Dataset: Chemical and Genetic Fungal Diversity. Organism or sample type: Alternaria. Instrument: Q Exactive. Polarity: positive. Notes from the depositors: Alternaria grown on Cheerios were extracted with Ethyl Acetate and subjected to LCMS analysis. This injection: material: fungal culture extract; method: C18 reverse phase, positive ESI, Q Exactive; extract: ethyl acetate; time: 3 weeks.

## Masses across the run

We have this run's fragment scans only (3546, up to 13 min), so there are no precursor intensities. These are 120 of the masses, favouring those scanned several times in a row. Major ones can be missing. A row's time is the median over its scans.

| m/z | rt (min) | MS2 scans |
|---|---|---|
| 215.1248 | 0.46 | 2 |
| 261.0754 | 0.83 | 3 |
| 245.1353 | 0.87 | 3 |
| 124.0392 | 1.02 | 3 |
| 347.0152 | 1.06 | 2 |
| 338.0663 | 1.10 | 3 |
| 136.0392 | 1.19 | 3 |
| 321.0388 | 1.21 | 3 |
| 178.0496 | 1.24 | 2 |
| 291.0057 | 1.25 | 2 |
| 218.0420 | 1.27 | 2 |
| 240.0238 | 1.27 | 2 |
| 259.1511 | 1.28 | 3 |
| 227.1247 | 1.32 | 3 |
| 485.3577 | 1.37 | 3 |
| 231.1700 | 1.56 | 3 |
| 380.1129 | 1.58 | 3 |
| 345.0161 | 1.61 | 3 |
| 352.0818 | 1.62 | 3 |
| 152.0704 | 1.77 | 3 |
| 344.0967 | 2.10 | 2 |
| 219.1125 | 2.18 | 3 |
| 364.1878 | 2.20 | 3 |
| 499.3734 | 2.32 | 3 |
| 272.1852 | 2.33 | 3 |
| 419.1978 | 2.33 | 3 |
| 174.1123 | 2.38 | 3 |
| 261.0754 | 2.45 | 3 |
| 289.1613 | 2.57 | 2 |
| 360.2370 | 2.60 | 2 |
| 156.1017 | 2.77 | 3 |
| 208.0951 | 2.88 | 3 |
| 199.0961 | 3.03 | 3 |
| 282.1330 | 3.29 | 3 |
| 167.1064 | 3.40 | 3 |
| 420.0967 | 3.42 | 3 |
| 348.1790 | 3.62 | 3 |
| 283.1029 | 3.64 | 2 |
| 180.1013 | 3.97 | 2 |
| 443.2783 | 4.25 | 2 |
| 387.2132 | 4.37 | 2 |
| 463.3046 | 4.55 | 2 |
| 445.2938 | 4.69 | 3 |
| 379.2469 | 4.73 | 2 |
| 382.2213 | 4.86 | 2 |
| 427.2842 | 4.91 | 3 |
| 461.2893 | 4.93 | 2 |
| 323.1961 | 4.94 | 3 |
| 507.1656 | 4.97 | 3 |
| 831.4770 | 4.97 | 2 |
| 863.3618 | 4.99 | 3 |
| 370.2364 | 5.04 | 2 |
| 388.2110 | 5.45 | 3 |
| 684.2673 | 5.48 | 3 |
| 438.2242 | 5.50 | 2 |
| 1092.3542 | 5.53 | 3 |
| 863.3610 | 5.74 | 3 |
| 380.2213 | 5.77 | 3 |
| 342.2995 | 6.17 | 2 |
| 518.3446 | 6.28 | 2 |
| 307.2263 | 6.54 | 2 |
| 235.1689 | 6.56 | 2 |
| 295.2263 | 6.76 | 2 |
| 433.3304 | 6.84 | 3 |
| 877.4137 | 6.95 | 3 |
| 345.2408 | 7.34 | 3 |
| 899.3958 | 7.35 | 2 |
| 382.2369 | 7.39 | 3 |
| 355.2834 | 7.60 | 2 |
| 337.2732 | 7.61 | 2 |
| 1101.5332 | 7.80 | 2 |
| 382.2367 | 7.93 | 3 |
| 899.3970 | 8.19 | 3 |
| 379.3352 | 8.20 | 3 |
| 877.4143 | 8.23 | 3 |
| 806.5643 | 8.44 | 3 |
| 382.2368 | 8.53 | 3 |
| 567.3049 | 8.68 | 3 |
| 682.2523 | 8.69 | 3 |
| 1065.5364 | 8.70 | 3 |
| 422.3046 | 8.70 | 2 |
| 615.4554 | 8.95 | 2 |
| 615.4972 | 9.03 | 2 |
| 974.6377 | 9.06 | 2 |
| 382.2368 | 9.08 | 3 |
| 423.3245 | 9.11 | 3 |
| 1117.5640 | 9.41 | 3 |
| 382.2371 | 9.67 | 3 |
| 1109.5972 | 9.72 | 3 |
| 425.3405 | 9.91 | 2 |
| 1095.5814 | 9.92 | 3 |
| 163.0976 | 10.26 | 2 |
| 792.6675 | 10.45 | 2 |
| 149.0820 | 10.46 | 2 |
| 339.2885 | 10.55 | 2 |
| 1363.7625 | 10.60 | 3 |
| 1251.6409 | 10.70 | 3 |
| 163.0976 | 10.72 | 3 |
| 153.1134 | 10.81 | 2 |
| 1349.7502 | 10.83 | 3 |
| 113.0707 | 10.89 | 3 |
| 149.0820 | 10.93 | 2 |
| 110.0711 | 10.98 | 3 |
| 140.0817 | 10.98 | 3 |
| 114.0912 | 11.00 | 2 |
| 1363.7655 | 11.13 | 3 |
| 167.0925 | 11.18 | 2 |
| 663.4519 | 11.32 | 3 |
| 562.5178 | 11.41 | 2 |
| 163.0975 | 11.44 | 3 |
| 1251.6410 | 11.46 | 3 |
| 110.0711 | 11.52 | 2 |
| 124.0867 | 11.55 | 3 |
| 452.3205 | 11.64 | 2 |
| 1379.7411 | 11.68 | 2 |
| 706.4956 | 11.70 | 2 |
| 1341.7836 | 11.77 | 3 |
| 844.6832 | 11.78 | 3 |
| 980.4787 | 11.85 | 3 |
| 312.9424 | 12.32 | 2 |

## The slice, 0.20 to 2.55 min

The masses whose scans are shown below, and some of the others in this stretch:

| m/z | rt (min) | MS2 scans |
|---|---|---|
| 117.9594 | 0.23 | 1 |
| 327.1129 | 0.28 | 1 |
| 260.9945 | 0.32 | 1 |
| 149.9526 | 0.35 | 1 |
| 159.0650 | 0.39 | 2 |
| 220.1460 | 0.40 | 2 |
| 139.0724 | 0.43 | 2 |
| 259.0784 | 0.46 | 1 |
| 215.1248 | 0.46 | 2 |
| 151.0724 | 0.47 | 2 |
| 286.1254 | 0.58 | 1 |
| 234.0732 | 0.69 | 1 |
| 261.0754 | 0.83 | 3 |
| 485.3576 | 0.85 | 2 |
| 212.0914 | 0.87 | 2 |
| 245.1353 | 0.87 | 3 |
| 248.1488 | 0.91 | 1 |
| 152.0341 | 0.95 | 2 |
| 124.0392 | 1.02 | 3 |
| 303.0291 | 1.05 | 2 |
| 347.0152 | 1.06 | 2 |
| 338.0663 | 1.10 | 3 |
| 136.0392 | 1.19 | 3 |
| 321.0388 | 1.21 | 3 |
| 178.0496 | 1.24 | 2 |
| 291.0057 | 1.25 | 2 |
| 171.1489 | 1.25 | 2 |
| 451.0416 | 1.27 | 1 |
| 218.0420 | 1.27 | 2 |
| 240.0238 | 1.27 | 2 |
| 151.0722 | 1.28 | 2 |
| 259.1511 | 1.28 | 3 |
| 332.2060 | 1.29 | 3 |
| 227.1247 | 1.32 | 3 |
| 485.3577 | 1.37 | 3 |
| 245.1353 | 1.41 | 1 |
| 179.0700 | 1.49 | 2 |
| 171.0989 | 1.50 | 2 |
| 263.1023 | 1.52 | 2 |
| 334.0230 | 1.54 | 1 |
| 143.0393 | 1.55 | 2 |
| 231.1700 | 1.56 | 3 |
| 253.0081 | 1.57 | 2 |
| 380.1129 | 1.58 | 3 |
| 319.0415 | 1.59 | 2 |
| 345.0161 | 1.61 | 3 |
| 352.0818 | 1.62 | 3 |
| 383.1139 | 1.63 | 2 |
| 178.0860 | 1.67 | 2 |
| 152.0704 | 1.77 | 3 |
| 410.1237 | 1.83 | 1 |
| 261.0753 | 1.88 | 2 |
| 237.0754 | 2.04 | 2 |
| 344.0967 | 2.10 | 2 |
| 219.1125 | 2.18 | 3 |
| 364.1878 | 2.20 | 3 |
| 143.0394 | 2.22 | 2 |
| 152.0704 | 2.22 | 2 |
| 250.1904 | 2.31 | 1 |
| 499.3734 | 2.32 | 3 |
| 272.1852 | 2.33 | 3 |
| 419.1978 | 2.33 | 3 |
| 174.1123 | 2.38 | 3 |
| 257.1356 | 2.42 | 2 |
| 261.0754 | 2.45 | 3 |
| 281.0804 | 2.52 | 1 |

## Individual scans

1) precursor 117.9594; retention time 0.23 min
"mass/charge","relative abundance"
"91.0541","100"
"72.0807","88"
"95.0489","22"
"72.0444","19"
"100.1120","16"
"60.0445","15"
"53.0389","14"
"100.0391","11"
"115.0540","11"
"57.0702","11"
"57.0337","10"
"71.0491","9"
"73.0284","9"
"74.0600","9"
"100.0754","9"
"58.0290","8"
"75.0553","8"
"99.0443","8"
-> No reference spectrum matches. No formula scored well.

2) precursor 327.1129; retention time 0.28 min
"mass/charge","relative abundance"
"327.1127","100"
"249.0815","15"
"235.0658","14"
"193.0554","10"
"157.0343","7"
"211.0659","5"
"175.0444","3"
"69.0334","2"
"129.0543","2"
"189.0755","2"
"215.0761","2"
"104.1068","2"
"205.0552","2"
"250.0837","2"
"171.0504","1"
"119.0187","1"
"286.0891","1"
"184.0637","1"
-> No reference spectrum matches. No formula scored well. Small ions: 104.1068 C5H14NO+, 69.0334 C4H5O+.

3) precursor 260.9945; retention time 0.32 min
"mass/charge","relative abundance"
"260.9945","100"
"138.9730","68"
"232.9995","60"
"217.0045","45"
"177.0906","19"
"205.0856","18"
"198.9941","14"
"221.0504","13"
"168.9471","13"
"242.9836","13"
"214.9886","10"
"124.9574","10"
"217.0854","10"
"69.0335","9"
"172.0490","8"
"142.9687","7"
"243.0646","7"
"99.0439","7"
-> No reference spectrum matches. No formula scored well. Mass differences fit H2O to 242.9836, CO to 232.9995, CO2 to 217.0045, CH2O2 to 214.9886.

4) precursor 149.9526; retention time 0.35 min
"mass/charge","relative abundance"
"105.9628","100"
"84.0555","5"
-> Likely inorganic or metal-containing ion. (p = 0.80)

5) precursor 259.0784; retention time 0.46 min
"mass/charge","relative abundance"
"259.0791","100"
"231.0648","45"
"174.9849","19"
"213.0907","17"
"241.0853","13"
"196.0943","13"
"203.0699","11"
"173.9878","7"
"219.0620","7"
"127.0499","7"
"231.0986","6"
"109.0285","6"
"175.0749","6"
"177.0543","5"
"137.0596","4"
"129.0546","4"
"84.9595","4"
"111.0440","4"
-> Ion formula probably C9H16NaO7+. This ion alone may not settle the call.

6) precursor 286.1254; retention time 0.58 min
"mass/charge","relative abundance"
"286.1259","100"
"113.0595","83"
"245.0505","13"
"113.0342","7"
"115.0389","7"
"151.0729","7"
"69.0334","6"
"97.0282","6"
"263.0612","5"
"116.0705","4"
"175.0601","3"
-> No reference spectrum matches. No formula scored well. Small ions: 116.0705 C5H10NO2+, 115.0389 C5H7O3+, 113.0595 C6H9O2+, 113.0342 C4H5N2O2+, 69.0334 C4H5O+.

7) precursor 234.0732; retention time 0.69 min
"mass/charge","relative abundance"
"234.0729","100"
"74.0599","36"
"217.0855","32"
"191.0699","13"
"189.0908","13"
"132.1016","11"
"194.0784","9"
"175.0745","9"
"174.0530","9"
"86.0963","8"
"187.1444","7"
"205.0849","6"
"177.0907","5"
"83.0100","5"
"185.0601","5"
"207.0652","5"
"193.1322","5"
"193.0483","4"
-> Ion formula probably C10H13NNaO4+.

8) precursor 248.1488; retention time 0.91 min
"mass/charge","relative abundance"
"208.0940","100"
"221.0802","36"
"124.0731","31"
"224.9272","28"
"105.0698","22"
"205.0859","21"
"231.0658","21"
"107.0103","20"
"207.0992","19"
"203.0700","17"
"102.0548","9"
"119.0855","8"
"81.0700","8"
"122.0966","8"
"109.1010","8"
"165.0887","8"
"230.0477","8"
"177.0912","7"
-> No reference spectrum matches. No formula scored well. Small ions: 122.0966 C8H12N+, 109.1010 C8H13+, 102.0548 C4H8NO2+, 81.0700 C6H9+.

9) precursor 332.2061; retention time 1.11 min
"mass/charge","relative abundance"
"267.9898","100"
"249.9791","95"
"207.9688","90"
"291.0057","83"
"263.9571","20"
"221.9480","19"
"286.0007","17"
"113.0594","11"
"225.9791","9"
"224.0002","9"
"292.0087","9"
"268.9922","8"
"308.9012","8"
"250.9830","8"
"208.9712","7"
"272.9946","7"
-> Ion formula probably C16H30NO6+. A better scan would help confirm this. Some main peaks are unassigned, so the spectrum may be mixed.

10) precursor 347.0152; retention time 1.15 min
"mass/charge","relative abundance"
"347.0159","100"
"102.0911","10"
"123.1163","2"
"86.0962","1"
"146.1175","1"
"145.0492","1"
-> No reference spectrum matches. No formula scored well. Small ions: 146.1175 C7H16NO2+, 145.0492 C6H9O4+, 123.1163 C9H15+, 102.0911 C5H12NO+, 86.0962 C5H12N+.

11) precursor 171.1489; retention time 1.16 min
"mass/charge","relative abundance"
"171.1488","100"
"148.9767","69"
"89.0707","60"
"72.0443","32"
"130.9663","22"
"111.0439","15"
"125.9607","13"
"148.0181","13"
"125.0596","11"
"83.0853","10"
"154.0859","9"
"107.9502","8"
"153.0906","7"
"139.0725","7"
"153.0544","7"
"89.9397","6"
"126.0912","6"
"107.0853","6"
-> Ion formula probably C9H19N2O+.

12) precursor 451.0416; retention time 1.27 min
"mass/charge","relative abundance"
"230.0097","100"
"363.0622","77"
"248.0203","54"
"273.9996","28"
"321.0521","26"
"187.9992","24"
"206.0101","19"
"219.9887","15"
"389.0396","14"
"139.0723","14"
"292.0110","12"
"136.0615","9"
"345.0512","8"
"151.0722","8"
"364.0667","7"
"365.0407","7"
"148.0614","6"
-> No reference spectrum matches. No formula scored well. Small ions: 148.0614 C6H6N5+, 136.0615 C5H6N5+.

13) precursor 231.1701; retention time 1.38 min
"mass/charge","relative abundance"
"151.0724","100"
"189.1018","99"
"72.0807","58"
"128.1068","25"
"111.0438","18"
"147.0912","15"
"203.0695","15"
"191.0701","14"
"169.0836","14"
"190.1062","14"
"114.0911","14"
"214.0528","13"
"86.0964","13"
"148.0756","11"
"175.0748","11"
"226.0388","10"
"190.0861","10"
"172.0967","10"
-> Composition C11H23N2O3+; not identified further. A better scan would help confirm this. Some main peaks are unassigned, so the spectrum may be mixed.

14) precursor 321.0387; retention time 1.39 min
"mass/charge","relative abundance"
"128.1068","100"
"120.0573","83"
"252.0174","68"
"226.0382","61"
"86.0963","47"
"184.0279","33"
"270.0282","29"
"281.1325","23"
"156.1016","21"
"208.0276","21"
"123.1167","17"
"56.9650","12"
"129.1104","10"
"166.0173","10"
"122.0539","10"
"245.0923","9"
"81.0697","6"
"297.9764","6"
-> Likely metal adduct ion. (p = 0.59)

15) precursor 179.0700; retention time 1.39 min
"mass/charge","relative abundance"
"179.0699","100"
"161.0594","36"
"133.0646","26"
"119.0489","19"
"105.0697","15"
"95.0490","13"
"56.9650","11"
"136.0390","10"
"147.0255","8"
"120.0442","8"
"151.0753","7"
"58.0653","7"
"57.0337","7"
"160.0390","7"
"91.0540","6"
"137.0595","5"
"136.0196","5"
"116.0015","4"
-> Ion C10H11O3+, likely [M+H]+ of C10H10O3; structure open. (p = 0.85).
Assigned peaks:
57.0337 C3H5O+
91.0540 C7H7+
95.0490 C6H7O+
105.0697 C8H9+
119.0489 C8H7O+
133.0646 C9H9O+
137.0595 C8H9O2+
151.0753 C9H11O2+
161.0594 C10H9O2+
179.0699 precursor

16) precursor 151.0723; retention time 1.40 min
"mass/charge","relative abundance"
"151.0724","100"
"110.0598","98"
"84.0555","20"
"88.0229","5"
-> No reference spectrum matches. No formula scored well. Small ions: 110.0598 C6H8NO+, 84.0555 C3H6N3+.

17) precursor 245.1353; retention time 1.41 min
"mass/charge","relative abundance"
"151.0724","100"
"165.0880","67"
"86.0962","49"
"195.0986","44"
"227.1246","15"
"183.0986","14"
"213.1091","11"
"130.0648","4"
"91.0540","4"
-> Ion formula probably C8H17N6O3+. (p = 0.56).
Assigned peaks:
86.0962 C5H12N+
165.0880 C6H9N6+
183.0986 C6H11N6O+
195.0986 C7H11N6O+
213.1091 C7H13N6O2+
227.1246 C8H15N6O2+

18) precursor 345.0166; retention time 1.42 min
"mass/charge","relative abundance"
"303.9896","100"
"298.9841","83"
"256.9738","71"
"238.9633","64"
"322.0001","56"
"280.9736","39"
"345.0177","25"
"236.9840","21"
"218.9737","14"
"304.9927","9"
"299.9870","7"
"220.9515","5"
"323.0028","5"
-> Likely inorganic or metal-containing ion. (p = 0.80)

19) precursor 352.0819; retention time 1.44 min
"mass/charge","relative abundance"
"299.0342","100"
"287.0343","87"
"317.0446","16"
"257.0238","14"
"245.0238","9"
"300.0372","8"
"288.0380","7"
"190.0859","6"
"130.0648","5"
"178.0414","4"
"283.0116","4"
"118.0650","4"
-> [M+NH4]+ of C13H16Cl2N2O4; best candidate, uncertain: CC(=O)Nc1ccc(C(O)C(CO)NC(=O)C(Cl)Cl)cc1. (p = 0.67).
Assigned peaks:
118.0650 C8H8N+
130.0648 C9H8N+
178.0414 C10H9ClN+
190.0859 C11H12NO2+
245.0238 C10H11Cl2N2O+
257.0238 C11H11Cl2N2O+
287.0343 C12H13Cl2N2O2+
299.0342 C13H13Cl2N2O2+
317.0446 C13H15Cl2N2O3+
Chance of each structure for C13H16Cl2N2O4 [M+NH4]+:
CC(=O)Nc1ccc(C(O)C(CO)NC(=O)C(Cl)Cl)cc1 0.67
CC(=O)Nc1cccc(C(O)C(CO)NC(=O)C(Cl)Cl)c1 (in silico) 0.03
none of these 0.30

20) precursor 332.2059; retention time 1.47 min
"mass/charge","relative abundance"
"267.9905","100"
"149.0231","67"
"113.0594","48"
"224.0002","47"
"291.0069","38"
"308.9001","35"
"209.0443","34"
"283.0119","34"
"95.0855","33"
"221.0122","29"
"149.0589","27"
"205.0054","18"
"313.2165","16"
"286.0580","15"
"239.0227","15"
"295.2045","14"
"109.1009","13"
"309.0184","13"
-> Ion formula probably C16H30NO6+. A better scan would help confirm this.

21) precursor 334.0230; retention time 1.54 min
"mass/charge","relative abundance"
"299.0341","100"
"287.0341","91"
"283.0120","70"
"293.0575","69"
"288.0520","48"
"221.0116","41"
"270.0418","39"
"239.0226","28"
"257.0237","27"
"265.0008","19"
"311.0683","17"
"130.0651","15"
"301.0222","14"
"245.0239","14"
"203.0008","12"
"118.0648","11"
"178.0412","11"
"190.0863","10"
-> Likely metal adduct ion. (p = 0.63)

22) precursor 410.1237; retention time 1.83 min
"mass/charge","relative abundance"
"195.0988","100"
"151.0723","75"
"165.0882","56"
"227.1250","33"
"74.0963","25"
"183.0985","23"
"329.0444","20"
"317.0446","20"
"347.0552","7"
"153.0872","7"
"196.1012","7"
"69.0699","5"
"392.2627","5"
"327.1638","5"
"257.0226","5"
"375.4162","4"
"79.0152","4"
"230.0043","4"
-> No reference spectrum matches. Ranked ion formulas (unconfirmed): C17H25NNaO7S+, score 0.24. Small ions: 74.0963 C4H12N+, 69.0699 C5H9+.

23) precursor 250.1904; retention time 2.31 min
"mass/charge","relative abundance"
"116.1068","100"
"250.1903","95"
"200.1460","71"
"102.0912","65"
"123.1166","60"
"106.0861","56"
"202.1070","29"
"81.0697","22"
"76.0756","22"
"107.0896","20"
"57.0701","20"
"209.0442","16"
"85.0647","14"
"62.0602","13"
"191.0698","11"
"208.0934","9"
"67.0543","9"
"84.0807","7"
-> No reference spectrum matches. No formula scored well. Small ions: 123.1166 C9H15+, 116.1068 C6H14NO+, 102.0912 C5H12NO+, 85.0647 C5H9O+, 84.0807 C5H10N+, 81.0697 C6H9+, 76.0756 C3H10NO+, 67.0543 C5H7+, 62.0602 C2H8NO+, 57.0701 C4H9+.

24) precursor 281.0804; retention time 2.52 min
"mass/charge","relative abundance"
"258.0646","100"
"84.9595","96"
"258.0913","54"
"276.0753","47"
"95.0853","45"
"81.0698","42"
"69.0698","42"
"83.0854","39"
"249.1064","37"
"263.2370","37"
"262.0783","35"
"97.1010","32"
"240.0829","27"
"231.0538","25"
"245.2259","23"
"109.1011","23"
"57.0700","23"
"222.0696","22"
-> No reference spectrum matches. No formula scored well. Small ions: 109.1011 C8H13+, 97.1010 C7H13+, 95.0853 C7H11+, 83.0854 C6H11+, 81.0698 C6H9+, 69.0698 C5H9+, 57.0700 C4H9+.

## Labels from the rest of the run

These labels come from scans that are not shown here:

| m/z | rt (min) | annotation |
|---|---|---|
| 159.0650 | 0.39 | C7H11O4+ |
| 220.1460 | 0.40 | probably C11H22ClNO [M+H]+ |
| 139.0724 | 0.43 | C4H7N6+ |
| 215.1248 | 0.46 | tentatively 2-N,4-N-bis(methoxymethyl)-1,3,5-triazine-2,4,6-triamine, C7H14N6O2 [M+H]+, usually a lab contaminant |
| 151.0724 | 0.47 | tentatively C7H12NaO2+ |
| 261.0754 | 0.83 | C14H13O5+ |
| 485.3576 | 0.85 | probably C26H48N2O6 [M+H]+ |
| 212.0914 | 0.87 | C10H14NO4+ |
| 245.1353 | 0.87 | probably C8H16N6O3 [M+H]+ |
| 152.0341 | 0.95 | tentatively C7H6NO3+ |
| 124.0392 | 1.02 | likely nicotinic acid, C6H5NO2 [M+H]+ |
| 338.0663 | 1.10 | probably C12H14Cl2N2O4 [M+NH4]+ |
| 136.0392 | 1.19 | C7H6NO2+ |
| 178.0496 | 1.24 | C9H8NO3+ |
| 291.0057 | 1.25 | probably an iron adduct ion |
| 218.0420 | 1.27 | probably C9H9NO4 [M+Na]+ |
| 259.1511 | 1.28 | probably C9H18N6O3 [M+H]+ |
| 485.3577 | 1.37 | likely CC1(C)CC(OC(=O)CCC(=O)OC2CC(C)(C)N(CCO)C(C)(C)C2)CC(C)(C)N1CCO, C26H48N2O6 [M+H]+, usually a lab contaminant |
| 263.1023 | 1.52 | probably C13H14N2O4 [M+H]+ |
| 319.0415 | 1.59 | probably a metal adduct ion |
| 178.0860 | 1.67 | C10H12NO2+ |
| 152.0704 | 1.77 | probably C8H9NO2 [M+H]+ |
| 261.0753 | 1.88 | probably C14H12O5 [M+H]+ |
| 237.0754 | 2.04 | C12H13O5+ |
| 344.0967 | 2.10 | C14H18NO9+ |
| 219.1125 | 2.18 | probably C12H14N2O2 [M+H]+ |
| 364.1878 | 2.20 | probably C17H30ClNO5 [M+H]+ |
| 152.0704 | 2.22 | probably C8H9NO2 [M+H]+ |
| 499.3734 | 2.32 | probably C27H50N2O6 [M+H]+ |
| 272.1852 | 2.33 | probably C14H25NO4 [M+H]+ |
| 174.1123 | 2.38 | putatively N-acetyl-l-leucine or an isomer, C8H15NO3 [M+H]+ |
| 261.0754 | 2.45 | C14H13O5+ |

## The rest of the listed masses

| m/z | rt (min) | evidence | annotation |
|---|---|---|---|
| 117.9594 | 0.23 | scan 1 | unknown |
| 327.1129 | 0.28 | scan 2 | unknown |
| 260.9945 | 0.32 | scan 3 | unknown |
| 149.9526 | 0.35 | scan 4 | probably an inorganic or metal-containing ion |
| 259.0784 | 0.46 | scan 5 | tentatively C9H16NaO7+ |
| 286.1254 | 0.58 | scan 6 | unknown |
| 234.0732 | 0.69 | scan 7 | tentatively C10H13NNaO4+ |
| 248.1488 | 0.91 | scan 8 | unknown |
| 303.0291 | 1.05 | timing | probably [M+H-H2O]+ of the molecule that gives 338.0663 (C12H14Cl2N2O4) |
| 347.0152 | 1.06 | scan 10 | unknown |
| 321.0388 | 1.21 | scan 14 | probably a metal adduct ion |
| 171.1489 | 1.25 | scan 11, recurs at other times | tentatively C9H19N2O+ (perhaps background, or a peak's tail) |
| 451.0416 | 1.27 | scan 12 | unknown |
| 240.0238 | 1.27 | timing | probably [M+2Na-H]+ of the molecule that gives 218.0420 (C9H9NO4) |
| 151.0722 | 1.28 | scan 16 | unknown |
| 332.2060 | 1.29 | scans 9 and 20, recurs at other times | tentatively C16H30NO6+ (the spectrum may be mixed) (perhaps background, or a peak's tail) |
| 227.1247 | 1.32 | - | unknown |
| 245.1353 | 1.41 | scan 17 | tentatively C8H17N6O3+ |
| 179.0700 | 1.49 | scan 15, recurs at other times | probably C10H10O3 [M+H]+ (perhaps background, or a peak's tail) |
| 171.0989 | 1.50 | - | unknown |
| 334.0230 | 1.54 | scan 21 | probably a metal adduct ion |
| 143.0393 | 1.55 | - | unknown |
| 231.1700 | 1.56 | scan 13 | probably C11H23N2O3+ (the spectrum may be mixed) |
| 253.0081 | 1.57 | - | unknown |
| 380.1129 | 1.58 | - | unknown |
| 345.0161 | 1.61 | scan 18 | probably an inorganic or metal-containing ion |
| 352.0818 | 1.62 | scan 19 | tentatively CC(=O)Nc1ccc(C(O)C(CO)NC(=O)C(Cl)Cl)cc1, C13H16Cl2N2O4 [M+NH4]+ |
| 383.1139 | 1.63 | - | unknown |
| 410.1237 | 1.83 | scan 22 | unknown |
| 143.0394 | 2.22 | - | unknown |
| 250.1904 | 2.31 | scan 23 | unknown |
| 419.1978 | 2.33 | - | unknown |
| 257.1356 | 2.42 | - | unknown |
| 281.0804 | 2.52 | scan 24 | unknown |

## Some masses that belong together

- At 1.10 min, 2 masses probably come from one molecule, C12H14Cl2N2O4: 338.0663 [M+NH4]+ and 303.0291 [M+H-H2O]+.
- At 1.27 min, 2 masses probably come from one molecule, C9H9NO4: 218.0420 [M+Na]+ and 240.0238 [M+2Na-H]+.